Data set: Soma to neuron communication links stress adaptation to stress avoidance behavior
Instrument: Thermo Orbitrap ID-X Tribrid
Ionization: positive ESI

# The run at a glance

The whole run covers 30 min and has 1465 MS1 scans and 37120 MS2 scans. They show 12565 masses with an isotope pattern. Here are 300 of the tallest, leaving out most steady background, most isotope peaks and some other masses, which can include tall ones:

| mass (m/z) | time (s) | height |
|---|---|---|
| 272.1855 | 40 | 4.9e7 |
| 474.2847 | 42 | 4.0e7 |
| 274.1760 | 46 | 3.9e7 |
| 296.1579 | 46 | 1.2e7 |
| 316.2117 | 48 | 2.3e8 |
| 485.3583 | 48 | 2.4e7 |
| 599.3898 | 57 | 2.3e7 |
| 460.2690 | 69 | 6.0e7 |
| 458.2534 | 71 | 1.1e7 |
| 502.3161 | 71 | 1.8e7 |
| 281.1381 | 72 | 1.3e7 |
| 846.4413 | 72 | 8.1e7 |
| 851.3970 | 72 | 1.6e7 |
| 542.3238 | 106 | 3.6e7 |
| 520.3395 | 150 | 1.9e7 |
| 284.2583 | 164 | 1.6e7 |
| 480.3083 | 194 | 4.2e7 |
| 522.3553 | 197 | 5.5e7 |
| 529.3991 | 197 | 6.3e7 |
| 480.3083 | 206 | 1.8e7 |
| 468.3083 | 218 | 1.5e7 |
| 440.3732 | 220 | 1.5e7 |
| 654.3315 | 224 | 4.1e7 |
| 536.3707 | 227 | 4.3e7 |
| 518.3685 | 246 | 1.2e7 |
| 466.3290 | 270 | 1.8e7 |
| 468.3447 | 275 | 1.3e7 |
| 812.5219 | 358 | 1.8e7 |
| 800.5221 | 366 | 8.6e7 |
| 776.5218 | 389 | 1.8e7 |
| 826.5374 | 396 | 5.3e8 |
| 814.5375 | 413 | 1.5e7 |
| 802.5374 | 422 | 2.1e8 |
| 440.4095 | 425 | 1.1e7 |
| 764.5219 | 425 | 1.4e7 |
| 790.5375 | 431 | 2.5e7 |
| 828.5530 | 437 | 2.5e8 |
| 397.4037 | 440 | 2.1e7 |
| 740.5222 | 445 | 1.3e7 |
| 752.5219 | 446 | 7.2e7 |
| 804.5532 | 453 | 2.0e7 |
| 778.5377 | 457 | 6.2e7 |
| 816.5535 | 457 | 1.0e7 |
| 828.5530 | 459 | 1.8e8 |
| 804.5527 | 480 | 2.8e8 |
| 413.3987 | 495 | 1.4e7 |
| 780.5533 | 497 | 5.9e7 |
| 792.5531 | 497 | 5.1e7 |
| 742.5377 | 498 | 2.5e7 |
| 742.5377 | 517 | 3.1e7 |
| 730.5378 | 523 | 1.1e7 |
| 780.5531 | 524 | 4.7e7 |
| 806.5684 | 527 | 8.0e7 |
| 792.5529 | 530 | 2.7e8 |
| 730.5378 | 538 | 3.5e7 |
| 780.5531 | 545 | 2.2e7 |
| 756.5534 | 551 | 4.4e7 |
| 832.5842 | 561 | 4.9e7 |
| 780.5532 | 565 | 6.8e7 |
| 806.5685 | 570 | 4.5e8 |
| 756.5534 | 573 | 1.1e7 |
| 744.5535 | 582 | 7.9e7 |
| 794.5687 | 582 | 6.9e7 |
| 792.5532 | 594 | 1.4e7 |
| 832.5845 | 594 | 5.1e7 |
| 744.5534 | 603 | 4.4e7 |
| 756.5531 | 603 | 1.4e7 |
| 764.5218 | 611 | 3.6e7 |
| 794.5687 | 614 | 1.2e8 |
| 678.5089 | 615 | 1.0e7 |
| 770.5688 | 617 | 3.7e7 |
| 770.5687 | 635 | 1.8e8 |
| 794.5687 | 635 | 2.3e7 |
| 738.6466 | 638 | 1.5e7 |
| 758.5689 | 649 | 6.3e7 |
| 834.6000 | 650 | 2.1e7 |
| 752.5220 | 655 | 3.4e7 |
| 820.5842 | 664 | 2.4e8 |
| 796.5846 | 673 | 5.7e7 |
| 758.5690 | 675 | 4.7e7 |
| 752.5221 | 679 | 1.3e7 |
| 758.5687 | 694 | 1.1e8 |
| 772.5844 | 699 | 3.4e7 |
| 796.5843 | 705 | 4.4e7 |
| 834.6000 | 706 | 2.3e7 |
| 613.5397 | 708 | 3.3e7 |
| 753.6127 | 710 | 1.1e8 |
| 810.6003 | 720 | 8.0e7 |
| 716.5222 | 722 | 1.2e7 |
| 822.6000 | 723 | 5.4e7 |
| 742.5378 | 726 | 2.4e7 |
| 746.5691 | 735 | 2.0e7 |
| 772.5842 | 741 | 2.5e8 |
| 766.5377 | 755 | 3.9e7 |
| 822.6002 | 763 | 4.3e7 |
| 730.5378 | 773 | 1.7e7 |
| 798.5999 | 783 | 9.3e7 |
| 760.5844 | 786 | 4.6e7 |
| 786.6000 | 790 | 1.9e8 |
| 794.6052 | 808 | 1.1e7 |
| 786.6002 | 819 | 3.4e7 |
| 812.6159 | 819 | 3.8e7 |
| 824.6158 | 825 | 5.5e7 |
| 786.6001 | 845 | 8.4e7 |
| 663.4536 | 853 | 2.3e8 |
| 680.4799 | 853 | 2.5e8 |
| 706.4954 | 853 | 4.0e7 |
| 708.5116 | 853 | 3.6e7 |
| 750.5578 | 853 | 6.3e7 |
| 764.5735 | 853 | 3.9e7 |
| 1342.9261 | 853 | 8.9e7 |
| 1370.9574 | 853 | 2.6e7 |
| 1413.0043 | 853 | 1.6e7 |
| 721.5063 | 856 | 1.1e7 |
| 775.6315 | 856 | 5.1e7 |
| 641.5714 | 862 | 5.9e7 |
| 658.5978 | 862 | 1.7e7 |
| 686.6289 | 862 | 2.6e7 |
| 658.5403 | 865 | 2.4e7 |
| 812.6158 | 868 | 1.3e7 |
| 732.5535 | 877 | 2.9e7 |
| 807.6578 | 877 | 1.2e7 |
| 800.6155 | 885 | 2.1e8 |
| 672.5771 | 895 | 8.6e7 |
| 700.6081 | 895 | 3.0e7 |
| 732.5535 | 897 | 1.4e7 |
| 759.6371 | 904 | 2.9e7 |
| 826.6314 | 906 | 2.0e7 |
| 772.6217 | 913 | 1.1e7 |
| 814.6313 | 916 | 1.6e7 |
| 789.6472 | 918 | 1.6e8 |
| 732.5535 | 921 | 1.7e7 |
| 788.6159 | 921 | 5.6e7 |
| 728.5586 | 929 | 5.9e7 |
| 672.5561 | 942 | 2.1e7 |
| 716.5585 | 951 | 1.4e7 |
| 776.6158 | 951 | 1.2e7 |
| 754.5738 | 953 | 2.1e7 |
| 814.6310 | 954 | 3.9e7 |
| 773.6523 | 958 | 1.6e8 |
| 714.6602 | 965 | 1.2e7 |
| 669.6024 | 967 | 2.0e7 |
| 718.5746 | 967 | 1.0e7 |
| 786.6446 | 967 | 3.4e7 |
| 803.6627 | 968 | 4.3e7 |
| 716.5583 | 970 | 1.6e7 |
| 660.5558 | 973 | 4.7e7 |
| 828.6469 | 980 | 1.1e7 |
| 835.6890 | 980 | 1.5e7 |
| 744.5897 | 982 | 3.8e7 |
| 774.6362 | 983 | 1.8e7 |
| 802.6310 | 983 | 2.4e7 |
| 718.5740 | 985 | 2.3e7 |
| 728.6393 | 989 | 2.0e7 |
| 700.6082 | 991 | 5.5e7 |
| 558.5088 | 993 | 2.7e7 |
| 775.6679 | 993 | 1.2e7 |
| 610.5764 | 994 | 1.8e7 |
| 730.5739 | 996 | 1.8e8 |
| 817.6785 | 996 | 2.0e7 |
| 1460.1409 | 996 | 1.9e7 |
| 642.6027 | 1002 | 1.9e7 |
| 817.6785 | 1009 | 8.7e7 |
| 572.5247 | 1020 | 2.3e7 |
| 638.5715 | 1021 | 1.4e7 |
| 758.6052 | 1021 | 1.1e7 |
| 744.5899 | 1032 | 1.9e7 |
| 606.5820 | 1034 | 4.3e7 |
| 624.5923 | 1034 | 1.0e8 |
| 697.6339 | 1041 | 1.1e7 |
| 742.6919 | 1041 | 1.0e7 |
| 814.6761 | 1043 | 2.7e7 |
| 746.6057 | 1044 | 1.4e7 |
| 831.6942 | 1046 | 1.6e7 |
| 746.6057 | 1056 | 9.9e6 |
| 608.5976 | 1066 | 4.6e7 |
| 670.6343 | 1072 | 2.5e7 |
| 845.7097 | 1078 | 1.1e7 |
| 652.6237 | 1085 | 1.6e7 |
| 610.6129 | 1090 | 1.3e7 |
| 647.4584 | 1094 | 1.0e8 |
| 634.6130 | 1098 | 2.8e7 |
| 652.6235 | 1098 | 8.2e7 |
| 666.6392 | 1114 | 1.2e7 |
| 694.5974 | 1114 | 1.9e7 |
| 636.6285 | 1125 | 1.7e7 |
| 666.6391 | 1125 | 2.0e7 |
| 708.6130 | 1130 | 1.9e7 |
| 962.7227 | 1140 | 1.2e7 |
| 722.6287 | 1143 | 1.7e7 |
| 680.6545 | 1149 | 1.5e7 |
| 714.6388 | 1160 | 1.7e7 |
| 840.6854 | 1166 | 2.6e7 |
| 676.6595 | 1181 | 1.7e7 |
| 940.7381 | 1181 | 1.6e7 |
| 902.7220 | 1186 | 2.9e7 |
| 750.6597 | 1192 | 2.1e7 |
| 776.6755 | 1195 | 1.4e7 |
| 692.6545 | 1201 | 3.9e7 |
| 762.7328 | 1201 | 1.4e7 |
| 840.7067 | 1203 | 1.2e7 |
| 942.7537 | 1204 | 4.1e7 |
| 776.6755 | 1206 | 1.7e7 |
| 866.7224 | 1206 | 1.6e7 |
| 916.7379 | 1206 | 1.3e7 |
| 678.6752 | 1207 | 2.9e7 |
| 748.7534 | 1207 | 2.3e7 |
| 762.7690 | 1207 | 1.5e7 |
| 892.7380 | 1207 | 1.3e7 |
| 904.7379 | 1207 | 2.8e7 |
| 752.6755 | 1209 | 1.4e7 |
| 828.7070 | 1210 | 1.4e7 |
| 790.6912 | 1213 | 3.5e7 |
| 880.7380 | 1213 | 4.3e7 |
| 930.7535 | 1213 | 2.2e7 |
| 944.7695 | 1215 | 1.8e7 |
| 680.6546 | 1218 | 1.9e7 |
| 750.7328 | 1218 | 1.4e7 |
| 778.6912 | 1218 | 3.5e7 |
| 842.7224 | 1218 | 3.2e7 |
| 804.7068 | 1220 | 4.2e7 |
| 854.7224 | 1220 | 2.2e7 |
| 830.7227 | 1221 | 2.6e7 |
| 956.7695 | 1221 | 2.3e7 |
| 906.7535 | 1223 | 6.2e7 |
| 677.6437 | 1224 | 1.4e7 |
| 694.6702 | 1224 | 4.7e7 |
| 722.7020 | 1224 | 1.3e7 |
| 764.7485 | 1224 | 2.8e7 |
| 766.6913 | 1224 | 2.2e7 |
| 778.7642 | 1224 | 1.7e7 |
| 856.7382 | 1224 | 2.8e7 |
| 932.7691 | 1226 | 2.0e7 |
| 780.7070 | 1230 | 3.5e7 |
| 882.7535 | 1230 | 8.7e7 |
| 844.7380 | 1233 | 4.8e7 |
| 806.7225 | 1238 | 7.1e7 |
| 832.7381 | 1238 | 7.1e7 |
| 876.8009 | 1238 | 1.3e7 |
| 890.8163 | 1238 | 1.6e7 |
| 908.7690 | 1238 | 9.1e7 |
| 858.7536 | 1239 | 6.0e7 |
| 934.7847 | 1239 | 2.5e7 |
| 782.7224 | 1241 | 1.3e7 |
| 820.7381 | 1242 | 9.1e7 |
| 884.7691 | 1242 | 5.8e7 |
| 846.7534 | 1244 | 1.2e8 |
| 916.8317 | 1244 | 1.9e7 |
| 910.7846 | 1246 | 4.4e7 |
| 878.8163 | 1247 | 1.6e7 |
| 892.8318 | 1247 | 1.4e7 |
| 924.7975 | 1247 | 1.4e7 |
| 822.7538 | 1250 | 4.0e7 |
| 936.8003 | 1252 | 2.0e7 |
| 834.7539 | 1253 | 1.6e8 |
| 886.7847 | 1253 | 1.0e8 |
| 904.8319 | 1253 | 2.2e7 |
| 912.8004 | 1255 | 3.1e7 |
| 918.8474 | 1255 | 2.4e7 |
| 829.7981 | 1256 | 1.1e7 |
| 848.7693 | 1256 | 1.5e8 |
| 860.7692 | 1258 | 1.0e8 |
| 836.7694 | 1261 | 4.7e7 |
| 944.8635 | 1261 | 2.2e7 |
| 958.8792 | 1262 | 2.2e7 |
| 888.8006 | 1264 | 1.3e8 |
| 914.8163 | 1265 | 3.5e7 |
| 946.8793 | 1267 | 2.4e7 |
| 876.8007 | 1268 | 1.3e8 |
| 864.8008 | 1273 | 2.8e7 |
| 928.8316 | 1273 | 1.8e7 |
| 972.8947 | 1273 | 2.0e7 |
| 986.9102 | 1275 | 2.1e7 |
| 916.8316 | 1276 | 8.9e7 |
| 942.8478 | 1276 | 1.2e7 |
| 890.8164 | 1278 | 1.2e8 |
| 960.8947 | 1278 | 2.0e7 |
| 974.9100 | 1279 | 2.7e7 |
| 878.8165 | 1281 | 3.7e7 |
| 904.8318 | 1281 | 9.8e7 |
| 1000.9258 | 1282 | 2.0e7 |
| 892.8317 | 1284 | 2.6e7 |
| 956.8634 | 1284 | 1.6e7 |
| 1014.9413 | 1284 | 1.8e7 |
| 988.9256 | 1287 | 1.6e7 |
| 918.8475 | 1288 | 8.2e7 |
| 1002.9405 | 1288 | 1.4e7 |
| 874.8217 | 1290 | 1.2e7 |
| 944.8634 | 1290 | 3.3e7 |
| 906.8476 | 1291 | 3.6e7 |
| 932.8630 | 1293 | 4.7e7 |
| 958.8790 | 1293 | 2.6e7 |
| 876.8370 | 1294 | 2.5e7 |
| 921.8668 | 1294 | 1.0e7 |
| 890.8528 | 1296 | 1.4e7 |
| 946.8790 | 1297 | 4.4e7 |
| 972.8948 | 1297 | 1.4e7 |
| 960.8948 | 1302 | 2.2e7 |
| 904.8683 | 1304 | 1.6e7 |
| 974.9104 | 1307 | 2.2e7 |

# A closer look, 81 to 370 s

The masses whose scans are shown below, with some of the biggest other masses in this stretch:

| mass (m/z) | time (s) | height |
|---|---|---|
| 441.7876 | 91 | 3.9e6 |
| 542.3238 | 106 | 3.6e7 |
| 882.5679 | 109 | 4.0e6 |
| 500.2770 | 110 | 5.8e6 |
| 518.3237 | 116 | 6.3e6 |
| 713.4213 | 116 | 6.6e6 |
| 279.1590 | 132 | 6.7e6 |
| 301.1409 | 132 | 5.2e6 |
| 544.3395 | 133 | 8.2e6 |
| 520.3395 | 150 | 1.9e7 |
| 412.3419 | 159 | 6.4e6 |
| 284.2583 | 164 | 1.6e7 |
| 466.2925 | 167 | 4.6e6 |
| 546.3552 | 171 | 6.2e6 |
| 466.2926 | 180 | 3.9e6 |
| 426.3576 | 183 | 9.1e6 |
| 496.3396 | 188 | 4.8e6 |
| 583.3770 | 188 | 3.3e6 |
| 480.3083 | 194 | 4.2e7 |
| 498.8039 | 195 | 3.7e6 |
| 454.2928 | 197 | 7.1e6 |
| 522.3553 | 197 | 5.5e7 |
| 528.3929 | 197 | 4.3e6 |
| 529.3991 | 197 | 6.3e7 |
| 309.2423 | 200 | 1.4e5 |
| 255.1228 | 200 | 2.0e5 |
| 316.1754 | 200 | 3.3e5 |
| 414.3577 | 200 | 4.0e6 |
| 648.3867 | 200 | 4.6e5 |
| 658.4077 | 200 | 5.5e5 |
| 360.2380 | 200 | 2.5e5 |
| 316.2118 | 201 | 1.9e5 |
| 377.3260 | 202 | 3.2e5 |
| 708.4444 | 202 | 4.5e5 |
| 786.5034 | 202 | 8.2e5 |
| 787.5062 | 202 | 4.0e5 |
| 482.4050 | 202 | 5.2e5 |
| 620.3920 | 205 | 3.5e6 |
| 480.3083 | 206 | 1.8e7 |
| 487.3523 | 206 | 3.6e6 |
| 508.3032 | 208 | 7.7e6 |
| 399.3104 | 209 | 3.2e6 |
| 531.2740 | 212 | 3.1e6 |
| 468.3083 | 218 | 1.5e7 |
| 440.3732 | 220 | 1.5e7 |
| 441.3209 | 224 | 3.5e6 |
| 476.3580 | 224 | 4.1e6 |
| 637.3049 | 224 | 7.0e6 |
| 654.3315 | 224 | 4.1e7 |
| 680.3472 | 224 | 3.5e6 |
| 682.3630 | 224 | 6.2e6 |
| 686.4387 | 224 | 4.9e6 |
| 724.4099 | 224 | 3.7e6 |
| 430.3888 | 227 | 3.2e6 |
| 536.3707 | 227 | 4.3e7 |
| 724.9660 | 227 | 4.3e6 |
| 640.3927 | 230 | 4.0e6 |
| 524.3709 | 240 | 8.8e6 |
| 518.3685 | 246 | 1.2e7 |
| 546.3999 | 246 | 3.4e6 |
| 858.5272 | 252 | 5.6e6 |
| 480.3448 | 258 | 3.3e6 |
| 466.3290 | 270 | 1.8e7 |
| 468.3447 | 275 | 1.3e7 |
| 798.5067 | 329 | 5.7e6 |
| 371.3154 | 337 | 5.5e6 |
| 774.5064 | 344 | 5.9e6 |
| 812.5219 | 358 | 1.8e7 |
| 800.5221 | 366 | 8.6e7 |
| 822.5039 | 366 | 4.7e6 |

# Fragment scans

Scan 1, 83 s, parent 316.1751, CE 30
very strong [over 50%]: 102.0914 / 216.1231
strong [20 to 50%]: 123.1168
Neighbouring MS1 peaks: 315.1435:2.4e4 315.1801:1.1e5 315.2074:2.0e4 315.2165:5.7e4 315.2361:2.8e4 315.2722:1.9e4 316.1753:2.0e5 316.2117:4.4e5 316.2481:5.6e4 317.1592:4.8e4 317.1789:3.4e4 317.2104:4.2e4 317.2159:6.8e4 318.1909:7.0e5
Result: The ion is C15H26NO6+.
Peak assignments:
- 216.1231: C10H18NO4+
- 123.1168: C9H15+
- 102.0914: C5H12NO+

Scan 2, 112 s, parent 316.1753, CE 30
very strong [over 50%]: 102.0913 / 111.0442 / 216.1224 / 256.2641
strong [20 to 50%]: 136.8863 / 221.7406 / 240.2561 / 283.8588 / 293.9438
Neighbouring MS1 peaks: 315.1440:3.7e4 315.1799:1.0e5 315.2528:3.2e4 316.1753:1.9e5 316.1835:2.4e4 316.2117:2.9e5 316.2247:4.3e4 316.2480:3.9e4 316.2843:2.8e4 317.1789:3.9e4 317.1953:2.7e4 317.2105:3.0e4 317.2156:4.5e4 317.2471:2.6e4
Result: Ion formula probably C15H26NO6+. The spectrum may be mixed.
Peak assignments:
- 216.1224: C10H18NO4+
- 111.0442: C6H7O2+
- 102.0913: C5H12NO+

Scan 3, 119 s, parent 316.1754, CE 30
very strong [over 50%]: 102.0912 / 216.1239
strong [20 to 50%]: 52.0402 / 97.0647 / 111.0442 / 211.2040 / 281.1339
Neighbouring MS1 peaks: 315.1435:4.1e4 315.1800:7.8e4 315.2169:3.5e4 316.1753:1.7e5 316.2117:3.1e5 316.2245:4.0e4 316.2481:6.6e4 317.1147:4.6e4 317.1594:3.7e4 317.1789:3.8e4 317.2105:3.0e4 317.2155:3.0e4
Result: The ion is C15H26NO6+. This scan alone may not settle the call. The spectrum may be mixed.
Peak assignments:
- 111.0442: C6H7O2+
- 102.0912: C5H12NO+
- 97.0647: C6H9O+

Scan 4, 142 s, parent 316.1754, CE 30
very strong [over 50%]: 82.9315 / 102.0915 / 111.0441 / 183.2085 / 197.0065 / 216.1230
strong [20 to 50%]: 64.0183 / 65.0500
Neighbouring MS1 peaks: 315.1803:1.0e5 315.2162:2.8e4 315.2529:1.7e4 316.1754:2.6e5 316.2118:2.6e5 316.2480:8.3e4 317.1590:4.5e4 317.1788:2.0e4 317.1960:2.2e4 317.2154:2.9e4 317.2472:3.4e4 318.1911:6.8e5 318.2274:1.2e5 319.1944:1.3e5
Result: Ion formula probably C15H26NO6+. This scan alone may not settle the call. The spectrum may be mixed.
Peak assignments:
- 216.1230: C10H18NO4+
- 111.0441: C6H7O2+
- 102.0915: C5H12NO+
- 64.0183: C4H2N+

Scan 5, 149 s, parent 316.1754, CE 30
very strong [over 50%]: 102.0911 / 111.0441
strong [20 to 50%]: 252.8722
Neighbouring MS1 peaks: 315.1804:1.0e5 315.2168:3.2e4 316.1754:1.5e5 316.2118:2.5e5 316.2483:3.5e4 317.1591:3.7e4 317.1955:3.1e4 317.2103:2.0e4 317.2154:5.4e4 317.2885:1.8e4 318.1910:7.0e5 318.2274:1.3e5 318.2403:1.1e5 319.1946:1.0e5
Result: Ion formula probably C15H26NO6+. The spectrum may be mixed.
Peak assignments:
- 111.0441: C6H7O2+
- 102.0911: C5H12NO+

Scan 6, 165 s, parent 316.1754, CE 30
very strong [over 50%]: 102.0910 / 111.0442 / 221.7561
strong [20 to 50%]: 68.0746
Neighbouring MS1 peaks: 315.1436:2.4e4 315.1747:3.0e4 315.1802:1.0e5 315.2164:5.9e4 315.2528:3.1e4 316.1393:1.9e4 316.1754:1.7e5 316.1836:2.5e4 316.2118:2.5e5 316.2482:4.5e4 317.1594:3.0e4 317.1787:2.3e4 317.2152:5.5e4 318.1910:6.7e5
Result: Ion formula probably C15H26NO6+. The spectrum may be mixed.
Peak assignments:
- 111.0442: C6H7O2+
- 102.0910: C5H12NO+

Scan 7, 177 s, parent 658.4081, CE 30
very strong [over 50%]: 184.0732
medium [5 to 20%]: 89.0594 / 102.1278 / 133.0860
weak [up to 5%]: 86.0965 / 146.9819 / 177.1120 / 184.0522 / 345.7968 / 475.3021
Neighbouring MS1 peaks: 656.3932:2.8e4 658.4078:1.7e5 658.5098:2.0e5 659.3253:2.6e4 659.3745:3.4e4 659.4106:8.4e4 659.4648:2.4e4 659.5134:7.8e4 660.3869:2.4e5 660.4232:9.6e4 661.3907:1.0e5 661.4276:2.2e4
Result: Tentatively the lipid PS O-28:4 (C34H60NO9P, [M+H]+). The spectrum may be mixed.
Peak assignments:
- 475.3021: C21H48O9P+
- 184.0732: C5H15NO4P+
- 102.1278: C6H16N+
- 86.0965: C5H12N+

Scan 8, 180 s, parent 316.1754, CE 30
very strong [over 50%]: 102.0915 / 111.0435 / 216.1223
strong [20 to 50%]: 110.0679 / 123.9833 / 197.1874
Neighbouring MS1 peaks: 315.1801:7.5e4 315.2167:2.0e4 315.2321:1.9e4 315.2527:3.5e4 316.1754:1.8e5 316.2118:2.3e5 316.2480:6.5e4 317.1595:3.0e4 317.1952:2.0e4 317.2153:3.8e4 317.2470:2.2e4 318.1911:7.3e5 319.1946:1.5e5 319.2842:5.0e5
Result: Ion formula probably C15H26NO6+. This scan alone may not settle the call. The spectrum may be mixed.
Peak assignments:
- 216.1223: C10H18NO4+
- 111.0435: C6H7O2+
- 102.0915: C5H12NO+

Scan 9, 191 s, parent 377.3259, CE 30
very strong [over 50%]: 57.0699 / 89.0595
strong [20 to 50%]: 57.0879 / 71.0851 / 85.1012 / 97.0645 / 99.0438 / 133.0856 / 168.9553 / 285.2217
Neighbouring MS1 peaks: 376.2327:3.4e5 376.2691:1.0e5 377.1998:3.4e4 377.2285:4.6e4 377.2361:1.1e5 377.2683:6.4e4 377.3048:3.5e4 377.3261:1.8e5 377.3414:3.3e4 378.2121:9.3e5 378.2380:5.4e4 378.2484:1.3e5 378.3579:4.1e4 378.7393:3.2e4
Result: Likely formula C21H44O5 ([M+H]+, ion C21H45O5+). The spectrum may be mixed.
Peak assignments:
- 99.0438: C5H7O2+
- 97.0645: C6H9O+
- 85.1012: C6H13+
- 71.0851: C5H11+
- 57.0699: C4H9+
Ranked candidates for C21H44O5 [M+H]+:
- 2-[2-[2-(2-tridecoxyethoxy)ethoxy]ethoxy]ethanol, CCCCCCCCCCCCCOCCOCCOCCOCCO, p=0.48
- none of these, p=0.52

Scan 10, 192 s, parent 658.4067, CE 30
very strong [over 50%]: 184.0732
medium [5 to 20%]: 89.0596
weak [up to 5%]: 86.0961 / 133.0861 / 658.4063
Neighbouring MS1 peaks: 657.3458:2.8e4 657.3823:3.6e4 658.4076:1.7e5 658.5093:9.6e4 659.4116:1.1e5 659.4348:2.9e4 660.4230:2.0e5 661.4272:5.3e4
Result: Tentatively the lipid PS O-28:4 (C34H60NO9P, [M+H]+).
Peak assignments:
- 658.4063: C34H61NO9P+ (precursor)
- 184.0732: C5H15NO4P+

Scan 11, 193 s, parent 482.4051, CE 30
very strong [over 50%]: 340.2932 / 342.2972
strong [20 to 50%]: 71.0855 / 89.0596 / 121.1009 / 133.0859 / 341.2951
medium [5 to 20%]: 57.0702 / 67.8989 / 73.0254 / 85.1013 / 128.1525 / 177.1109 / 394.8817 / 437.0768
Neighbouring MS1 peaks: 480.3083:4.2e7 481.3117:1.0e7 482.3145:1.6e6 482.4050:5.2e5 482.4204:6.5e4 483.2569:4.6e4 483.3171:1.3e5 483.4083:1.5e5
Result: The ion is C25H56NO7+. This scan alone may not settle the call. The spectrum may be mixed.

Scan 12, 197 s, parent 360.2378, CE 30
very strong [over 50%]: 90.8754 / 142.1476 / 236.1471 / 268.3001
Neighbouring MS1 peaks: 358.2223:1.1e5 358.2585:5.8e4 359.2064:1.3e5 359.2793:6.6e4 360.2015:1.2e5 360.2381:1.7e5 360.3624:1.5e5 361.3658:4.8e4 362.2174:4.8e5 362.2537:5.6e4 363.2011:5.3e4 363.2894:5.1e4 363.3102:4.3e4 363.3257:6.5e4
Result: Ion formula probably C18H34NO6+. This scan alone may not settle the call. The spectrum may be mixed.

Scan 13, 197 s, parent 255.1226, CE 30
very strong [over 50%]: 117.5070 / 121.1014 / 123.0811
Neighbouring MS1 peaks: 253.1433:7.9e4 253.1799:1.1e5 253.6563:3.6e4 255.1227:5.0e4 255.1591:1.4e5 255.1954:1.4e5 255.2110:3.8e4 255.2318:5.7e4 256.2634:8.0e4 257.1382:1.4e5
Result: Ion formula probably C13H19O5+. This scan alone may not settle the call. The spectrum may be mixed.
Peak assignments:
- 123.0811: C8H11O+
- 121.1014: C9H13+

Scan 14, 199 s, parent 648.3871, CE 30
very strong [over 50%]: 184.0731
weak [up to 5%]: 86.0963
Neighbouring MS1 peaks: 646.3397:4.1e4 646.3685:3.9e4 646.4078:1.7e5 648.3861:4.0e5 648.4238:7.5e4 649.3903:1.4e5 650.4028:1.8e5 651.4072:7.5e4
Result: Tentatively the lipid PC 24:3;O2 (C32H58NO10P, [M+H]+).
Peak assignments:
- 184.0731: C5H15NO4P+

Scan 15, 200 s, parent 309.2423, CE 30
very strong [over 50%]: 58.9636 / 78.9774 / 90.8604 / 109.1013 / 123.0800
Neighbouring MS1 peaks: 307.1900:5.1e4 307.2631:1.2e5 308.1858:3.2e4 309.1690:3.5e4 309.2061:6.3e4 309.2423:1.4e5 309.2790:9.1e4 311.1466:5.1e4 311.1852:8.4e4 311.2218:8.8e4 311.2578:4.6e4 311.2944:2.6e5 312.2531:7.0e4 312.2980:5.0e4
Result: Ion formula probably C19H33O3+. Some main peaks are unassigned, so the spectrum may be mixed. The spectrum may be mixed.

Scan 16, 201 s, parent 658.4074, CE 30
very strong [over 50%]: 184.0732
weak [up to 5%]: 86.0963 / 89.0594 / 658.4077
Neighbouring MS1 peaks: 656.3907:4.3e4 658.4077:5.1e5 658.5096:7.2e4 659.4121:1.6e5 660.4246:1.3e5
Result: Tentatively the lipid PS O-28:4 (C34H60NO9P, [M+H]+).
Peak assignments:
- 658.4077: C34H61NO9P+ (precursor)
- 184.0732: C5H15NO4P+

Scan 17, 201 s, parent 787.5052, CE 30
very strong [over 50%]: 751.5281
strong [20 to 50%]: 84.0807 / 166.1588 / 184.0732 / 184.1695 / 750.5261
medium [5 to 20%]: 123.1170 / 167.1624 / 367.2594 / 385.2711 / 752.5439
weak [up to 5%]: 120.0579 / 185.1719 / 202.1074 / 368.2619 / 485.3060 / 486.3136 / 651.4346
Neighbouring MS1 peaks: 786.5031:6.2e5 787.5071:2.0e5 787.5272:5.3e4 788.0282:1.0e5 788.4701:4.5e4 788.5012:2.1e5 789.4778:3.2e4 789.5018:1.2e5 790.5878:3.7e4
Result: Losses from the precursor: HCl to 751.5281. By mass alone: 166.1588 C11H20N+, 123.1170 C9H15+, 84.0807 C5H10N+.

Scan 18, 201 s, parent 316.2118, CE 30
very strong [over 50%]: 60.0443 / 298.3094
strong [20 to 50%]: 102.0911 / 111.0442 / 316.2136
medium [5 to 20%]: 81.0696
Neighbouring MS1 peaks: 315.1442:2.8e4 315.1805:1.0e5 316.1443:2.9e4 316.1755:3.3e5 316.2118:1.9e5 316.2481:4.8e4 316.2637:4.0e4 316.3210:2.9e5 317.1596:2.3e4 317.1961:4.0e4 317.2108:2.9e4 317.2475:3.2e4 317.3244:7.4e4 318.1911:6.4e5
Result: The ion is C16H30NO5+. This scan alone may not settle the call. The spectrum may be mixed.
Peak assignments:
- 316.2136: C16H30NO5+ (precursor)
- 111.0442: C6H7O2+
- 102.0911: C5H12NO+
- 81.0696: C6H9+
- 60.0443: C2H6NO+

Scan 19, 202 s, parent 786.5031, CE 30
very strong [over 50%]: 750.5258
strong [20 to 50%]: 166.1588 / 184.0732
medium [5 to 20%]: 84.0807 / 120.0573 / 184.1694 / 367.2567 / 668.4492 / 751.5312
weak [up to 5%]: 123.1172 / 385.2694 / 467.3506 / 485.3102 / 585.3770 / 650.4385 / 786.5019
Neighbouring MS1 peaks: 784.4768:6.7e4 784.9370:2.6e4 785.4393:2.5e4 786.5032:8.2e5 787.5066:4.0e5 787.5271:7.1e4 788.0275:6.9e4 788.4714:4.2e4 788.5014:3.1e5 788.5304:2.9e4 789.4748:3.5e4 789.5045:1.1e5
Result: Losses from the precursor: HCl to 750.5258. By mass alone: 166.1588 C11H20N+, 84.0807 C5H10N+.

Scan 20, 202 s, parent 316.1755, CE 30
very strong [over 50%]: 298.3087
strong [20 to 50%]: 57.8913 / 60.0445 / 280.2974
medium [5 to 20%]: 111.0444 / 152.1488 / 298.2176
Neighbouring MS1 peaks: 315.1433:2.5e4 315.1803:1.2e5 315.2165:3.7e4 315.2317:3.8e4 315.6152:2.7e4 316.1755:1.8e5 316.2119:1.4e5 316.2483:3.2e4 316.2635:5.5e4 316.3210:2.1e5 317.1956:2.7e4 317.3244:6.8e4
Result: The ion is C15H26NO6+. This scan alone may not settle the call. Some main peaks are unassigned, so the spectrum may be mixed. The spectrum may be mixed.

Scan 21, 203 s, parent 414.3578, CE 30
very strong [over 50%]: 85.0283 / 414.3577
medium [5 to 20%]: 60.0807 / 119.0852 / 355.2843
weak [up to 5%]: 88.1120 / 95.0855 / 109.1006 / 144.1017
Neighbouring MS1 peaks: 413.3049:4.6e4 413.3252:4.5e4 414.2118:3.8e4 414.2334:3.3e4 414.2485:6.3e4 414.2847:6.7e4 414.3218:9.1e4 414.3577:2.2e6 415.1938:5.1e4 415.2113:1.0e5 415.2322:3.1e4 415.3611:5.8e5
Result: acylcarnitine; CAR 17:0; C24H47NO4; [M+H]+.
Peak assignments:
- 414.3577: C24H48NO4+ (precursor)
- 355.2843: C21H39O4+
- 144.1017: C7H14NO2+
- 119.0852: C9H11+
- 85.0283: C4H5O2+
- 60.0807: C3H10N+

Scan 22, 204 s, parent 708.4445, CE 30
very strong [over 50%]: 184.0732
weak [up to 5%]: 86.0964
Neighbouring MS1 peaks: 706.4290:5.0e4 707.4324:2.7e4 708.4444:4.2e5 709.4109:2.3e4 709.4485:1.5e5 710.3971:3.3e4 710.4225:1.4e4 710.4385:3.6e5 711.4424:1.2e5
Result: Ion formula probably C35H67NO11P+.
Peak assignments:
- 184.0732: C5H15NO4P+

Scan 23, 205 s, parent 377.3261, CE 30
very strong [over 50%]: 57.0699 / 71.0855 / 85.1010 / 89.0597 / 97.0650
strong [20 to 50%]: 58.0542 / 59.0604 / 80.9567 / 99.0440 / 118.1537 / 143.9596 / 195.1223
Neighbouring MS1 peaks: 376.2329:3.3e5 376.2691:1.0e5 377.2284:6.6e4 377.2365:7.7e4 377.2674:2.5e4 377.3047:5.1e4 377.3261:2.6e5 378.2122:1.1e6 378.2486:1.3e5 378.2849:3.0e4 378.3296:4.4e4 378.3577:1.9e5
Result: Likely formula C21H44O5 ([M+H]+, ion C21H45O5+).
Peak assignments:
- 195.1223: C8H19O5+
- 99.0440: C5H7O2+
- 97.0650: C6H9O+
- 85.1010: C6H13+
- 71.0855: C5H11+
- 57.0699: C4H9+

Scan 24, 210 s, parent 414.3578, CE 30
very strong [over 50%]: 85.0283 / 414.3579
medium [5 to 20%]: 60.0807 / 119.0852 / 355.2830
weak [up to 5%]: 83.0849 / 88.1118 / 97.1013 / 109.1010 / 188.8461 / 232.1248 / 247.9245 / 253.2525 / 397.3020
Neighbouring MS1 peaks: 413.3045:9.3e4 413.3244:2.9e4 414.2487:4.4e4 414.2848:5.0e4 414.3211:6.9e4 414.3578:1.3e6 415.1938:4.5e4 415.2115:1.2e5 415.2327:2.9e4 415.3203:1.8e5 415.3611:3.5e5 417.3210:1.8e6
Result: Fragments are those of a acylcarnitine. Mass fits CAR 17:0, C24H47NO4, as [M+H]+.
Peak assignments:
- 414.3579: C24H48NO4+ (precursor)
- 355.2830: C21H39O4+
- 253.2525: C17H33O+
- 119.0852: C9H11+
- 88.1118: C5H14N+
- 85.0283: C4H5O2+
- 60.0807: C3H10N+

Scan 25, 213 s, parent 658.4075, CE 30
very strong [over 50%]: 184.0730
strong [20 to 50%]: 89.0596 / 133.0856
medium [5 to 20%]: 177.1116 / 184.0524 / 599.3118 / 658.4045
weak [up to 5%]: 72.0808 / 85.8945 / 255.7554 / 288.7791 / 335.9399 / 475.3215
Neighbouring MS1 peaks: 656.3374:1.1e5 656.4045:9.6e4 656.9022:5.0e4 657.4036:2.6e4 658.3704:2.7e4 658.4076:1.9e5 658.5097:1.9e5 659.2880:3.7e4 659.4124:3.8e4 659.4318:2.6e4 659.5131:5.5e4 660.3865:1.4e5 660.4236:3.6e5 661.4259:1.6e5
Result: Tentatively the lipid PS O-28:4 (C34H60NO9P, [M+H]+). The spectrum may be mixed.
Peak assignments:
- 658.4045: C34H61NO9P+ (precursor)
- 184.0730: C5H15NO4P+
- 72.0808: C4H10N+

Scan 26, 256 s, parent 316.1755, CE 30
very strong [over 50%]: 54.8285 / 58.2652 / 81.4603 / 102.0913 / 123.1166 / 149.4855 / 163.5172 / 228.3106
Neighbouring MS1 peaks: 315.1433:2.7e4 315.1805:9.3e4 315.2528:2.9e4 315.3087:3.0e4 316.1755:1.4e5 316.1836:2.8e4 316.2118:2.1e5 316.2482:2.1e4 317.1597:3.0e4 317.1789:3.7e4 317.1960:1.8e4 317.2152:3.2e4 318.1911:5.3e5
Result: Ion formula probably C15H26NO6+. Some main peaks are unassigned, so the spectrum may be mixed. The spectrum may be mixed.

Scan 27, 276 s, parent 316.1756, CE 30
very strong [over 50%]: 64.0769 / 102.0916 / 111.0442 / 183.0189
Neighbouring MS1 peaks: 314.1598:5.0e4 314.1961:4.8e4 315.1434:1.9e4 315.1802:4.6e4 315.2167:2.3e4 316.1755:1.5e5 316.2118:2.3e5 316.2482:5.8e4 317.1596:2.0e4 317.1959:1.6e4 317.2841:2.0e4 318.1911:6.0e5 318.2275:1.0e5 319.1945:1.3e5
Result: Ion formula probably C15H26NO6+. The spectrum may be mixed.
Peak assignments:
- 111.0442: C6H7O2+
- 102.0916: C5H12NO+

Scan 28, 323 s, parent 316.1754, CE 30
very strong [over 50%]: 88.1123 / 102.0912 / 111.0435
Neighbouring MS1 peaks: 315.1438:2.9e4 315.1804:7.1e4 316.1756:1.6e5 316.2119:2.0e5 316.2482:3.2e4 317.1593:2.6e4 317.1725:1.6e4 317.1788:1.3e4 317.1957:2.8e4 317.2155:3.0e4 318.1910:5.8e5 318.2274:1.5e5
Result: Ion formula probably C15H26NO6+. The spectrum may be mixed.
Peak assignments:
- 111.0435: C6H7O2+
- 102.0912: C5H12NO+
- 88.1123: C5H14N+

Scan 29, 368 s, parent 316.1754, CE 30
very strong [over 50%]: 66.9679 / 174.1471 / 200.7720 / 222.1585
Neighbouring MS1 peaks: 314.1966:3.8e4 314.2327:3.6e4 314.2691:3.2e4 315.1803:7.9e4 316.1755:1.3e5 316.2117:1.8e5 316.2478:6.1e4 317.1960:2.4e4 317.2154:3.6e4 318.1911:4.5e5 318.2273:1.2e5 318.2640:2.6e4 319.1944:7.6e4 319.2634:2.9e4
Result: Ion formula probably C15H26NO6+. This scan alone may not settle the call. Some main peaks are unassigned, so the spectrum may be mixed. The spectrum may be mixed.

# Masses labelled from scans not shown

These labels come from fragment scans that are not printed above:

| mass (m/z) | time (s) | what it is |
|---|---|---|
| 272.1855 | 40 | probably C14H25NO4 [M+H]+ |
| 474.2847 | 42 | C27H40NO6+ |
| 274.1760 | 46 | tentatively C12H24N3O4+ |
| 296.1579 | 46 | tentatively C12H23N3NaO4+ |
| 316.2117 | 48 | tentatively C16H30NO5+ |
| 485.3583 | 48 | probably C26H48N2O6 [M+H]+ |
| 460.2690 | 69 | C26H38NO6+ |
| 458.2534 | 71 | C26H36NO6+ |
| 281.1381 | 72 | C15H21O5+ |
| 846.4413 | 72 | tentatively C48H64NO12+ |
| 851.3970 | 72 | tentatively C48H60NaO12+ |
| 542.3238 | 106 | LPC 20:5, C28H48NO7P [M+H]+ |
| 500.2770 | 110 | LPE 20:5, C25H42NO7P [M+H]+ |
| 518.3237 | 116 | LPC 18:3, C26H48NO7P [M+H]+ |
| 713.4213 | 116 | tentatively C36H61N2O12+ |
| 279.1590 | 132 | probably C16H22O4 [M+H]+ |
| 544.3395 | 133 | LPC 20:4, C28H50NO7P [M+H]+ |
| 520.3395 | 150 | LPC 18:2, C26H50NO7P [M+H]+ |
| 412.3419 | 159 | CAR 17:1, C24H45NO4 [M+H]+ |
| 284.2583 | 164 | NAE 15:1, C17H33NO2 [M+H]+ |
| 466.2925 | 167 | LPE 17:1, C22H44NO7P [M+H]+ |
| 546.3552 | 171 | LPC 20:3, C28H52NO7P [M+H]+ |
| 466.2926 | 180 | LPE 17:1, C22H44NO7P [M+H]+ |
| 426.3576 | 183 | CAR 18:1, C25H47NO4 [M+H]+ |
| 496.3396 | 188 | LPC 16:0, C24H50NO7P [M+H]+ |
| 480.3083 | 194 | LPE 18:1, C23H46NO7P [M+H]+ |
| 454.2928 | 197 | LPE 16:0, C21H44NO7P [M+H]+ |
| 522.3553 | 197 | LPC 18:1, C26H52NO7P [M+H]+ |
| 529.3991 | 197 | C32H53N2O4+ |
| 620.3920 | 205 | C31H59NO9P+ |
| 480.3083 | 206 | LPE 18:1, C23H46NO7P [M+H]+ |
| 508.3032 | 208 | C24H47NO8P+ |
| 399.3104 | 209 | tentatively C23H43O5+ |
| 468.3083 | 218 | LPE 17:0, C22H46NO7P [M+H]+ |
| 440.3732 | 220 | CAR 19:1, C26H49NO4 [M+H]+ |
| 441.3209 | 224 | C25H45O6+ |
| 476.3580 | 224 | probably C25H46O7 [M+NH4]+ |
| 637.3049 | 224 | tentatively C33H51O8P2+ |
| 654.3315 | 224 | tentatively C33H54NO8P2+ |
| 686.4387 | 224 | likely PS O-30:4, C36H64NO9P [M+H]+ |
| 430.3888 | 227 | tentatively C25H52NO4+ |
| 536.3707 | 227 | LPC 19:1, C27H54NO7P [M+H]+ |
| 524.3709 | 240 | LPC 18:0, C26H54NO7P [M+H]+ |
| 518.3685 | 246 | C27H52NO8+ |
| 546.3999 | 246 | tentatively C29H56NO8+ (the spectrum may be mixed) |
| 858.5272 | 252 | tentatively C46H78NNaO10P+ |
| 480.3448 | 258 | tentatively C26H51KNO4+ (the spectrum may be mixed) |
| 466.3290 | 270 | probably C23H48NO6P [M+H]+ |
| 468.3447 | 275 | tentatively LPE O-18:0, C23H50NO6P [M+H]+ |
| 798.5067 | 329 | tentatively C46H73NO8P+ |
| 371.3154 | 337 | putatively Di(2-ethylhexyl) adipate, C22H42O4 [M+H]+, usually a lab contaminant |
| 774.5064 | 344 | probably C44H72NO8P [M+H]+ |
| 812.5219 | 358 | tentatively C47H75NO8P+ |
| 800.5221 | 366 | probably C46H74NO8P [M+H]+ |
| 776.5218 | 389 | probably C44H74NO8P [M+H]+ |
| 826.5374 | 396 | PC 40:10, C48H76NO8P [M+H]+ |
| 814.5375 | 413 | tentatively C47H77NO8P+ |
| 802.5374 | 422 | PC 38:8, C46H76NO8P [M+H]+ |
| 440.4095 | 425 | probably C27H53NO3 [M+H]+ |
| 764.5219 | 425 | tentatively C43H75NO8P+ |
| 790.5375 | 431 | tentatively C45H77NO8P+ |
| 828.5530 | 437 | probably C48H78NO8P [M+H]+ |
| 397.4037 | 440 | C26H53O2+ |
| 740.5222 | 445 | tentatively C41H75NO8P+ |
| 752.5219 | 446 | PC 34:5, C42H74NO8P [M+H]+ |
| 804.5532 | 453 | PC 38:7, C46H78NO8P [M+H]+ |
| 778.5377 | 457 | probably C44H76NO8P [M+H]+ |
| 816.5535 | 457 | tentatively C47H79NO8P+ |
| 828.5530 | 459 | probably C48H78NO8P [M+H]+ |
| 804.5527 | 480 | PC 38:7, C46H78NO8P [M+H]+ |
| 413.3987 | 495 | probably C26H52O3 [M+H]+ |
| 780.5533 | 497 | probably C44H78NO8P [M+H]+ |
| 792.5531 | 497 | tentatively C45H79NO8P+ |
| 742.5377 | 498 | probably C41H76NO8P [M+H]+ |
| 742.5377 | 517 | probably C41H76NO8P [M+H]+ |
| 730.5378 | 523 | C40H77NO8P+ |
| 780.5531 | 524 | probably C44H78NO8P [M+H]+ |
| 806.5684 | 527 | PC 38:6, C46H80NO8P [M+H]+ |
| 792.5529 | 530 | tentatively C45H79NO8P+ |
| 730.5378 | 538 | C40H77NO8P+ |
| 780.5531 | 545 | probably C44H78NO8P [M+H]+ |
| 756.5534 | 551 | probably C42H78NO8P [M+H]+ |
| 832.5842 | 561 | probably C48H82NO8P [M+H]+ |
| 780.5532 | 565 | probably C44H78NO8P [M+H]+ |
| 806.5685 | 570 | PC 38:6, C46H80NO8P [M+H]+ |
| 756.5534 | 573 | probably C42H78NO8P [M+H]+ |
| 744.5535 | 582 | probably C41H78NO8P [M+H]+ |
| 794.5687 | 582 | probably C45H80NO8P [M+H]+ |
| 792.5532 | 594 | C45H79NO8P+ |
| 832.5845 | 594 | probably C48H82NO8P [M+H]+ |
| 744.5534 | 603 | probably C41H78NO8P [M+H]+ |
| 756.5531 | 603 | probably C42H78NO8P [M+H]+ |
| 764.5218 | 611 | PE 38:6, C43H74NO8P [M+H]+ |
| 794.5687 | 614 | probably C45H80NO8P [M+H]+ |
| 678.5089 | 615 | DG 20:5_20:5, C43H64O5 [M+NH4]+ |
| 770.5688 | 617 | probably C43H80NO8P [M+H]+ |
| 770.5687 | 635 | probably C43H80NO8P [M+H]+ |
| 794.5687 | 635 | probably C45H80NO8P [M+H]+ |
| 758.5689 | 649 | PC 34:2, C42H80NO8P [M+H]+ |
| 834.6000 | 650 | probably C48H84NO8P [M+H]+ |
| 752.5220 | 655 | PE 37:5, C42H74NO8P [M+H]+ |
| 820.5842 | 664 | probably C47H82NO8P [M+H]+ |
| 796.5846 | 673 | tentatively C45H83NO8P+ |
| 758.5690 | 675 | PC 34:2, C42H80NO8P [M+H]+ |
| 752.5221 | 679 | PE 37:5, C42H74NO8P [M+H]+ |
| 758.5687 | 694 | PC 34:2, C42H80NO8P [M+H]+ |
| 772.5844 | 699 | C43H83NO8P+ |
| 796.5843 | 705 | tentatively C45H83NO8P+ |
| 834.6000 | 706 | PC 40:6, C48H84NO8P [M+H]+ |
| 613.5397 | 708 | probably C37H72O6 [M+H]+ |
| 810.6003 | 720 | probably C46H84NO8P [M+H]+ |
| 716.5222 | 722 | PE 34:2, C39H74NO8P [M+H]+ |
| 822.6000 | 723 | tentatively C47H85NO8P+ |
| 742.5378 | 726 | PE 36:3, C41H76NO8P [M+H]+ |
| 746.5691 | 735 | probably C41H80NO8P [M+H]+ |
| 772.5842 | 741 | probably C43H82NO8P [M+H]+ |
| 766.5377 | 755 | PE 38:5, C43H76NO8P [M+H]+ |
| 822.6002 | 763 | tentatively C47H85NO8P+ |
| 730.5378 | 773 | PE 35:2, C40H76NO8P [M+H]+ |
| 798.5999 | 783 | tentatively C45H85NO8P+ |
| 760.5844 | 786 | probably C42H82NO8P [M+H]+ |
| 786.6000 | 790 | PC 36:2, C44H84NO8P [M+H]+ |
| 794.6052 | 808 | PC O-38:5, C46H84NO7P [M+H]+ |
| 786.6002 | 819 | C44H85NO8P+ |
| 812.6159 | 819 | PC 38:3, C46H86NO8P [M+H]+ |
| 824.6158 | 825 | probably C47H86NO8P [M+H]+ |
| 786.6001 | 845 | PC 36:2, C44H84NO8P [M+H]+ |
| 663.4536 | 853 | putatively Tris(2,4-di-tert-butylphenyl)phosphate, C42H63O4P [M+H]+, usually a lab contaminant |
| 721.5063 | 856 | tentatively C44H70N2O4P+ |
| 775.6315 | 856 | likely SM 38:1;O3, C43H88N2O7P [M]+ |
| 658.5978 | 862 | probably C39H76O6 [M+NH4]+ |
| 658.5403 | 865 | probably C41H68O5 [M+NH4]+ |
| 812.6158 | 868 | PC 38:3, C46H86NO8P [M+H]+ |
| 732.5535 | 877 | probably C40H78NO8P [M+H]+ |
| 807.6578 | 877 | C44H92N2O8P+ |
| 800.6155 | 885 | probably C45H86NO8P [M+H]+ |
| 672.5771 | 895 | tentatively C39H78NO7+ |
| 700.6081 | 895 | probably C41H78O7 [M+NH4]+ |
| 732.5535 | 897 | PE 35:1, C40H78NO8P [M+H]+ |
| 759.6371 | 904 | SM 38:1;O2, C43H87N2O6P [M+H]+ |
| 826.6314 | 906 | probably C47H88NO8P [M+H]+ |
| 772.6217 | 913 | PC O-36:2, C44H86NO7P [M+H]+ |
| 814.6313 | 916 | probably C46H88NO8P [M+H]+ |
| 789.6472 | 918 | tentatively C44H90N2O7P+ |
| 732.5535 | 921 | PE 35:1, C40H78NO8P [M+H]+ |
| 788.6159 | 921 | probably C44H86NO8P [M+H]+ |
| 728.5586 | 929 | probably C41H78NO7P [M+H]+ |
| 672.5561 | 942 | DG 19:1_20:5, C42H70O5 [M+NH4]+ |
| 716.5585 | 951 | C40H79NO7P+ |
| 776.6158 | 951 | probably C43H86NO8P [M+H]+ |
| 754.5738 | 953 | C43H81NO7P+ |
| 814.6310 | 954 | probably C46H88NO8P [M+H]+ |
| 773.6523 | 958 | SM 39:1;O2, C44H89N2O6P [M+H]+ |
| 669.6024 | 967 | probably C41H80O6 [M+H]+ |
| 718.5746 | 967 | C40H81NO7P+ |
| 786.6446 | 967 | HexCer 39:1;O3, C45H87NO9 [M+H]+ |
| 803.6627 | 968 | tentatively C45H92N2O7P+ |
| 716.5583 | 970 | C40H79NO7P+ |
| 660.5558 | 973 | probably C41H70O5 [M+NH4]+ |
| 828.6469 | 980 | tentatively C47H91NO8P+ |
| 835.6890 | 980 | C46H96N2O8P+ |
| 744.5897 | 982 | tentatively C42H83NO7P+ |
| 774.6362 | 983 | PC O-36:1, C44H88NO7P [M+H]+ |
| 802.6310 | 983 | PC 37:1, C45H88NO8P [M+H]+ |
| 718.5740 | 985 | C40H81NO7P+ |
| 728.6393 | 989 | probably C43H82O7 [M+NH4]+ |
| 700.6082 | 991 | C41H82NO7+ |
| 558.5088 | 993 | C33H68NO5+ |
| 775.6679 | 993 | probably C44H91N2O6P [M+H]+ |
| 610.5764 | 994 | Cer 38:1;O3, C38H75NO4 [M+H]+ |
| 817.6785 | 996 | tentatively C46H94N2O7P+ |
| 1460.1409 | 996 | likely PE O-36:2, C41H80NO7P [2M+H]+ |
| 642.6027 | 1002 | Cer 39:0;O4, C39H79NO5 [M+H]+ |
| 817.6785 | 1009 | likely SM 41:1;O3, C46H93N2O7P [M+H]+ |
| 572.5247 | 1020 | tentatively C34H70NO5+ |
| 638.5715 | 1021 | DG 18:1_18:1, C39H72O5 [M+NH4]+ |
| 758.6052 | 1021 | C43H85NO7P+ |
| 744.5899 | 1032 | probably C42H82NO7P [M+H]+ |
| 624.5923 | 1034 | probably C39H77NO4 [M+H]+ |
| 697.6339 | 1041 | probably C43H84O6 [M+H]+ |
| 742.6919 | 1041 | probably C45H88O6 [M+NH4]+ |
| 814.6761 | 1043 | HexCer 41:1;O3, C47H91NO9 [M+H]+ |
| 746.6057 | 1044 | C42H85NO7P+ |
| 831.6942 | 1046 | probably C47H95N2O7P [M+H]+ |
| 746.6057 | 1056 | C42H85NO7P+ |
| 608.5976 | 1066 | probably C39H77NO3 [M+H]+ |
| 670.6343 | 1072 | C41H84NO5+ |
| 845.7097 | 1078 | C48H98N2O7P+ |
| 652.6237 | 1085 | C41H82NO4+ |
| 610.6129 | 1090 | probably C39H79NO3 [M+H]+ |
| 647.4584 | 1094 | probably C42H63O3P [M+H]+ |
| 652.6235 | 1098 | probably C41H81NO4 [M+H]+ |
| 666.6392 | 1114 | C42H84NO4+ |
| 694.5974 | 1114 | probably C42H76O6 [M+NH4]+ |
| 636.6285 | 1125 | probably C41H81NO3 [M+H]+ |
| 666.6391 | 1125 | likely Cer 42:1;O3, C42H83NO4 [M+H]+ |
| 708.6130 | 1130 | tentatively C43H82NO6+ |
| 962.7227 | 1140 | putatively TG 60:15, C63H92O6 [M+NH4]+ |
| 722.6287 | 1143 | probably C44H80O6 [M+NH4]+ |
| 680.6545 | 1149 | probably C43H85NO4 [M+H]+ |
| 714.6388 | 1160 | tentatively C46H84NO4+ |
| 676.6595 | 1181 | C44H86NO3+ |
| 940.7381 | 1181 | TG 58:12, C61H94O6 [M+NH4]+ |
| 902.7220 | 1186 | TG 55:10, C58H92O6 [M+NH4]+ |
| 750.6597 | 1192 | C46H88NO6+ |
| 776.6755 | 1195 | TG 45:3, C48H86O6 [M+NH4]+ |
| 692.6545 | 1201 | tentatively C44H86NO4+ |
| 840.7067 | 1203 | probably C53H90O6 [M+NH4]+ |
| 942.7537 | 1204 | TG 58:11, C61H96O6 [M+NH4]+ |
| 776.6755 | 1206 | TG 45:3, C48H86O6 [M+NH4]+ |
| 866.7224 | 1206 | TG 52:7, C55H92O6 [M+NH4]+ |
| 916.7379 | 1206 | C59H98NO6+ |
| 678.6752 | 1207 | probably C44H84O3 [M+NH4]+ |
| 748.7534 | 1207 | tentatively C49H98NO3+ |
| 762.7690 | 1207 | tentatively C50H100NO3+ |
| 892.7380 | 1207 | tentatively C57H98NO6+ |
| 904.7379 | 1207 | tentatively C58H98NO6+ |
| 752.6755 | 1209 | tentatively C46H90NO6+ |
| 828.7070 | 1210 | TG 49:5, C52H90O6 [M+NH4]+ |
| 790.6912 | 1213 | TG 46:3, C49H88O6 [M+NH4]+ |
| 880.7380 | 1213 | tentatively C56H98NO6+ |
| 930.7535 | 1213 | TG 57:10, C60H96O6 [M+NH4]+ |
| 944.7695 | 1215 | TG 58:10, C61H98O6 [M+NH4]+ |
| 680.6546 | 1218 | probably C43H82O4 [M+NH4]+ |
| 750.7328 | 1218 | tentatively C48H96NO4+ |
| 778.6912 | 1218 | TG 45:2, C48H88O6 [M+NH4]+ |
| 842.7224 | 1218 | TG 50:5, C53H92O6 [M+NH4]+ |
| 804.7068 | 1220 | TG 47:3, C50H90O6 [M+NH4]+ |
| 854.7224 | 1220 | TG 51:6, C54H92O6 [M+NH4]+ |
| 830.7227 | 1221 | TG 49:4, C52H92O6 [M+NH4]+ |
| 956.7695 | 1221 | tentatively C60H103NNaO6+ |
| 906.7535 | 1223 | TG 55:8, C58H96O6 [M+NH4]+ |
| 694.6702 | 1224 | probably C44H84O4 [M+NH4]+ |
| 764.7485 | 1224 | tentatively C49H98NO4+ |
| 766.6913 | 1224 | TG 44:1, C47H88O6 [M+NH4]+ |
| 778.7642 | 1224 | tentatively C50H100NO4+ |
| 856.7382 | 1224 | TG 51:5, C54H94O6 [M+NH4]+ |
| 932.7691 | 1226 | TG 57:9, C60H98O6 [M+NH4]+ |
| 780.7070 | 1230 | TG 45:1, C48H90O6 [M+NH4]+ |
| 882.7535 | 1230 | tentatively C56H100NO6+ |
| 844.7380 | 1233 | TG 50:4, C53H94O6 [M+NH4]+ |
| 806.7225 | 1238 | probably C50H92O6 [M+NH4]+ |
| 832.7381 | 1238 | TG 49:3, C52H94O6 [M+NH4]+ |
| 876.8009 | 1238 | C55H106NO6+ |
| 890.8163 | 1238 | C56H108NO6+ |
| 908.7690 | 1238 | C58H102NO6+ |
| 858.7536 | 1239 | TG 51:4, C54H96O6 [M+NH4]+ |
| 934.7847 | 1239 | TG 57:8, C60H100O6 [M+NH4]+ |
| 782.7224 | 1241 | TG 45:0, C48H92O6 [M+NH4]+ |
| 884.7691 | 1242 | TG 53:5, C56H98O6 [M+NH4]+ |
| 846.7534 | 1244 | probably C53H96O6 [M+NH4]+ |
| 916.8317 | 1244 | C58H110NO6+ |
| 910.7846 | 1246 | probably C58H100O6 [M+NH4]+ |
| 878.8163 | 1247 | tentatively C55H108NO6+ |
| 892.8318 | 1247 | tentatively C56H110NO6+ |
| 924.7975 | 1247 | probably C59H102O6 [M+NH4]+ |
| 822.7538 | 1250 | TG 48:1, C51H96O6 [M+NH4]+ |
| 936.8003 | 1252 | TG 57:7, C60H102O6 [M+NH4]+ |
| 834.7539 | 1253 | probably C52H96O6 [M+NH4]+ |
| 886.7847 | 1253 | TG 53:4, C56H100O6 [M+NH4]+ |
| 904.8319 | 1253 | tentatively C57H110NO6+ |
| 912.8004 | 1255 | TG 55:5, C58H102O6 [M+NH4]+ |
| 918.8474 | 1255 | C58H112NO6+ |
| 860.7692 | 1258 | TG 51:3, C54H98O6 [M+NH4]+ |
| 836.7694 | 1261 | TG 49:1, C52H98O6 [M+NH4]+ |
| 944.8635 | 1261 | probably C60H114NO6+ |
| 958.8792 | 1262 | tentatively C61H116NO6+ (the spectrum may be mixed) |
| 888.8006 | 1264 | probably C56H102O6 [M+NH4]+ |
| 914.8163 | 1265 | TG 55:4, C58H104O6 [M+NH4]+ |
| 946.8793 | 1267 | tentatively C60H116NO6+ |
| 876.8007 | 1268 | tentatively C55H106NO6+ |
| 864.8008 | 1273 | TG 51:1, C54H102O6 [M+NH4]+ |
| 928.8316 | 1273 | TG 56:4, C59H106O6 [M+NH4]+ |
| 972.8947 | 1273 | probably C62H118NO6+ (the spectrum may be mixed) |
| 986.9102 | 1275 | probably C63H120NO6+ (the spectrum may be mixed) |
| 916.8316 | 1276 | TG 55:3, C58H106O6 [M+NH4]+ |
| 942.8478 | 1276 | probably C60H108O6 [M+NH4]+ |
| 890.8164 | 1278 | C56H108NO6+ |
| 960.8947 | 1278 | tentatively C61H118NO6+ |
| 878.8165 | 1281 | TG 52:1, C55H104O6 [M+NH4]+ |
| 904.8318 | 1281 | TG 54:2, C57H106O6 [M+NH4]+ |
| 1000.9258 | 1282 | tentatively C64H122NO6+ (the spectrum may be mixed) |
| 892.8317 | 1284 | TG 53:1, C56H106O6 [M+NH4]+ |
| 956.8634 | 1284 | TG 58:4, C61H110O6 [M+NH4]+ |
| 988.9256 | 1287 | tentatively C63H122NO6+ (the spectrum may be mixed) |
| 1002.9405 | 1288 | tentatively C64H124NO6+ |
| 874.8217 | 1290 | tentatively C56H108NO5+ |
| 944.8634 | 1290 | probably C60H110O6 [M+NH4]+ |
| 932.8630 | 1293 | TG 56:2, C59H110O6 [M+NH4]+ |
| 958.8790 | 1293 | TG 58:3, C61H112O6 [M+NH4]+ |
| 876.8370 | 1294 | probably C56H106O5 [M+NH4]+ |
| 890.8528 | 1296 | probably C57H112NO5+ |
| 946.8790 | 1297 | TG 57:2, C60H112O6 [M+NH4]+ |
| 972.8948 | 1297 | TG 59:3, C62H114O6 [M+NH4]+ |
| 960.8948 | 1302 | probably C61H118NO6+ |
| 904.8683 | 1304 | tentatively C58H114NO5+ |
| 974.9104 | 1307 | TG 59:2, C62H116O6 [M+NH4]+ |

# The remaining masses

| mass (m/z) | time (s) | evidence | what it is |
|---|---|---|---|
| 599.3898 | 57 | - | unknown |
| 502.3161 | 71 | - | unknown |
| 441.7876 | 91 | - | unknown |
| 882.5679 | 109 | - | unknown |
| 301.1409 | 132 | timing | probably [M+Na]+ of the molecule that gives 279.1590 (C16H22O4) |
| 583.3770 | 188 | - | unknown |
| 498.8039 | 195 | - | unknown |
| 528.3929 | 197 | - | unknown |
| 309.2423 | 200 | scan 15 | tentatively C19H33O3+ (the spectrum may be mixed) |
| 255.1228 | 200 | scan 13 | tentatively C13H19O5+ (the spectrum may be mixed) |
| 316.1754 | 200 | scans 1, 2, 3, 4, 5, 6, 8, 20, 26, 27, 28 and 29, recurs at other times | C15H26NO6+ (perhaps background, or a peak's tail) |
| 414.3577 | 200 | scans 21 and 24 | CAR 17:0, C24H47NO4 [M+H]+ |
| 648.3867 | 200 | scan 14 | tentatively PC 24:3;O2, C32H58NO10P [M+H]+ |
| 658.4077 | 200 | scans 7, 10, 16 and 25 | tentatively PS O-28:4, C34H60NO9P [M+H]+ (the spectrum may be mixed) |
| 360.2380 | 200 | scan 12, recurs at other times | tentatively C18H34NO6+ (the spectrum may be mixed) (perhaps background, or a peak's tail) |
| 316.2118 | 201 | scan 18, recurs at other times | probably C16H30NO5+ (the spectrum may be mixed) (perhaps background, or a peak's tail) |
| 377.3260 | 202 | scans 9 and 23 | probably C21H44O5 [M+H]+ (the spectrum may be mixed) |
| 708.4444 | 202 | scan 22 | tentatively C35H67NO11P+ |
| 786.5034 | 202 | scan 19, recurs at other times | unknown (perhaps background, or a peak's tail) |
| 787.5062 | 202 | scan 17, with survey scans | probably an isotope peak of 786.5034 |
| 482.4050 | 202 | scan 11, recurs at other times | probably C25H56NO7+ (the spectrum may be mixed) (perhaps background, or a peak's tail) |
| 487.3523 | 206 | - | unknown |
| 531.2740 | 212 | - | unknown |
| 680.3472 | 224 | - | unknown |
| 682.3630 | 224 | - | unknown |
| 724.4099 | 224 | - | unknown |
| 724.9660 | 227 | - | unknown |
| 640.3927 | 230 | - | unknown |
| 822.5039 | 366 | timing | probably [M+Na]+ of the molecule that gives 800.5221 (C46H74NO8P) |
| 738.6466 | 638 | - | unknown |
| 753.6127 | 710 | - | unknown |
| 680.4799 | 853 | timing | probably [M+NH4]+ of the molecule that gives 663.4536 (putatively Tris(2,4-di-tert-butylphenyl)phosphate), usually a lab contaminant |
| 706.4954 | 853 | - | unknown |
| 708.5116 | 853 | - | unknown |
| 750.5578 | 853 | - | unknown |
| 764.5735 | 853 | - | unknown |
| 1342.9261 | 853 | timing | probably [2M+NH4]+ of the molecule that gives 663.4536 (putatively Tris(2,4-di-tert-butylphenyl)phosphate), usually a lab contaminant |
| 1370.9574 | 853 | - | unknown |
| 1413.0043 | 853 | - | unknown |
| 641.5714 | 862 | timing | probably [M+H]+ of the molecule that gives 658.5978 (C39H76O6) |
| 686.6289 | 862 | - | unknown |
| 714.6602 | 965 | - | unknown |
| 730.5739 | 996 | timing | probably [M+H]+ of the molecule that gives 1460.1409 (likely PE O-36:2) |
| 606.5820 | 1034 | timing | probably [M+H-H2O]+ of the molecule that gives 624.5923 (C39H77NO4) |
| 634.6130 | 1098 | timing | probably [M+H-H2O]+ of the molecule that gives 652.6235 (C41H81NO4) |
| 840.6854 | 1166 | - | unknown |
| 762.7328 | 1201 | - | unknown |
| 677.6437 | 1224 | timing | probably [M+H]+ of the molecule that gives 694.6702 (C44H84O4) |
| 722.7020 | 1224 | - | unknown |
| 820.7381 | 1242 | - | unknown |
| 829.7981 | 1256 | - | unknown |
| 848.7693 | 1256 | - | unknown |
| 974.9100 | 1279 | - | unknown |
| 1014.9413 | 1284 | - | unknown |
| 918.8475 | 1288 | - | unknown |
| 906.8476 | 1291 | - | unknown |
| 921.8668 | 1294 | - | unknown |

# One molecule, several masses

- At 132 s, 2 masses probably come from one molecule, C16H22O4: 279.1590 [M+H]+ and 301.1409 [M+Na]+.
- At 366 s, 2 masses probably come from one molecule, C46H74NO8P: 800.5221 [M+H]+ and 822.5039 [M+Na]+.
- At 853 s, 3 masses probably come from one molecule, putatively Tris(2,4-di-tert-butylphenyl)phosphate (C42H63O4P), usually a lab contaminant: 663.4536 [M+H]+, 680.4799 [M+NH4]+ and 1342.9261 [2M+NH4]+.
- At 862 s, 2 masses probably come from one molecule, C39H76O6: 658.5978 [M+NH4]+ and 641.5714 [M+H]+.
- At 996 s, 2 masses probably come from one molecule, likely PE O-36:2 (C41H80NO7P): 1460.1409 [2M+H]+ and 730.5739 [M+H]+.
- At 1034 s, 2 masses probably come from one molecule, C39H77NO4: 624.5923 [M+H]+ and 606.5820 [M+H-H2O]+.
- At 1098 s, 2 masses probably come from one molecule, C41H81NO4: 652.6235 [M+H]+ and 634.6130 [M+H-H2O]+.
- At 1224 s, 2 masses probably come from one molecule, C44H84O4: 694.6702 [M+NH4]+ and 677.6437 [M+H]+.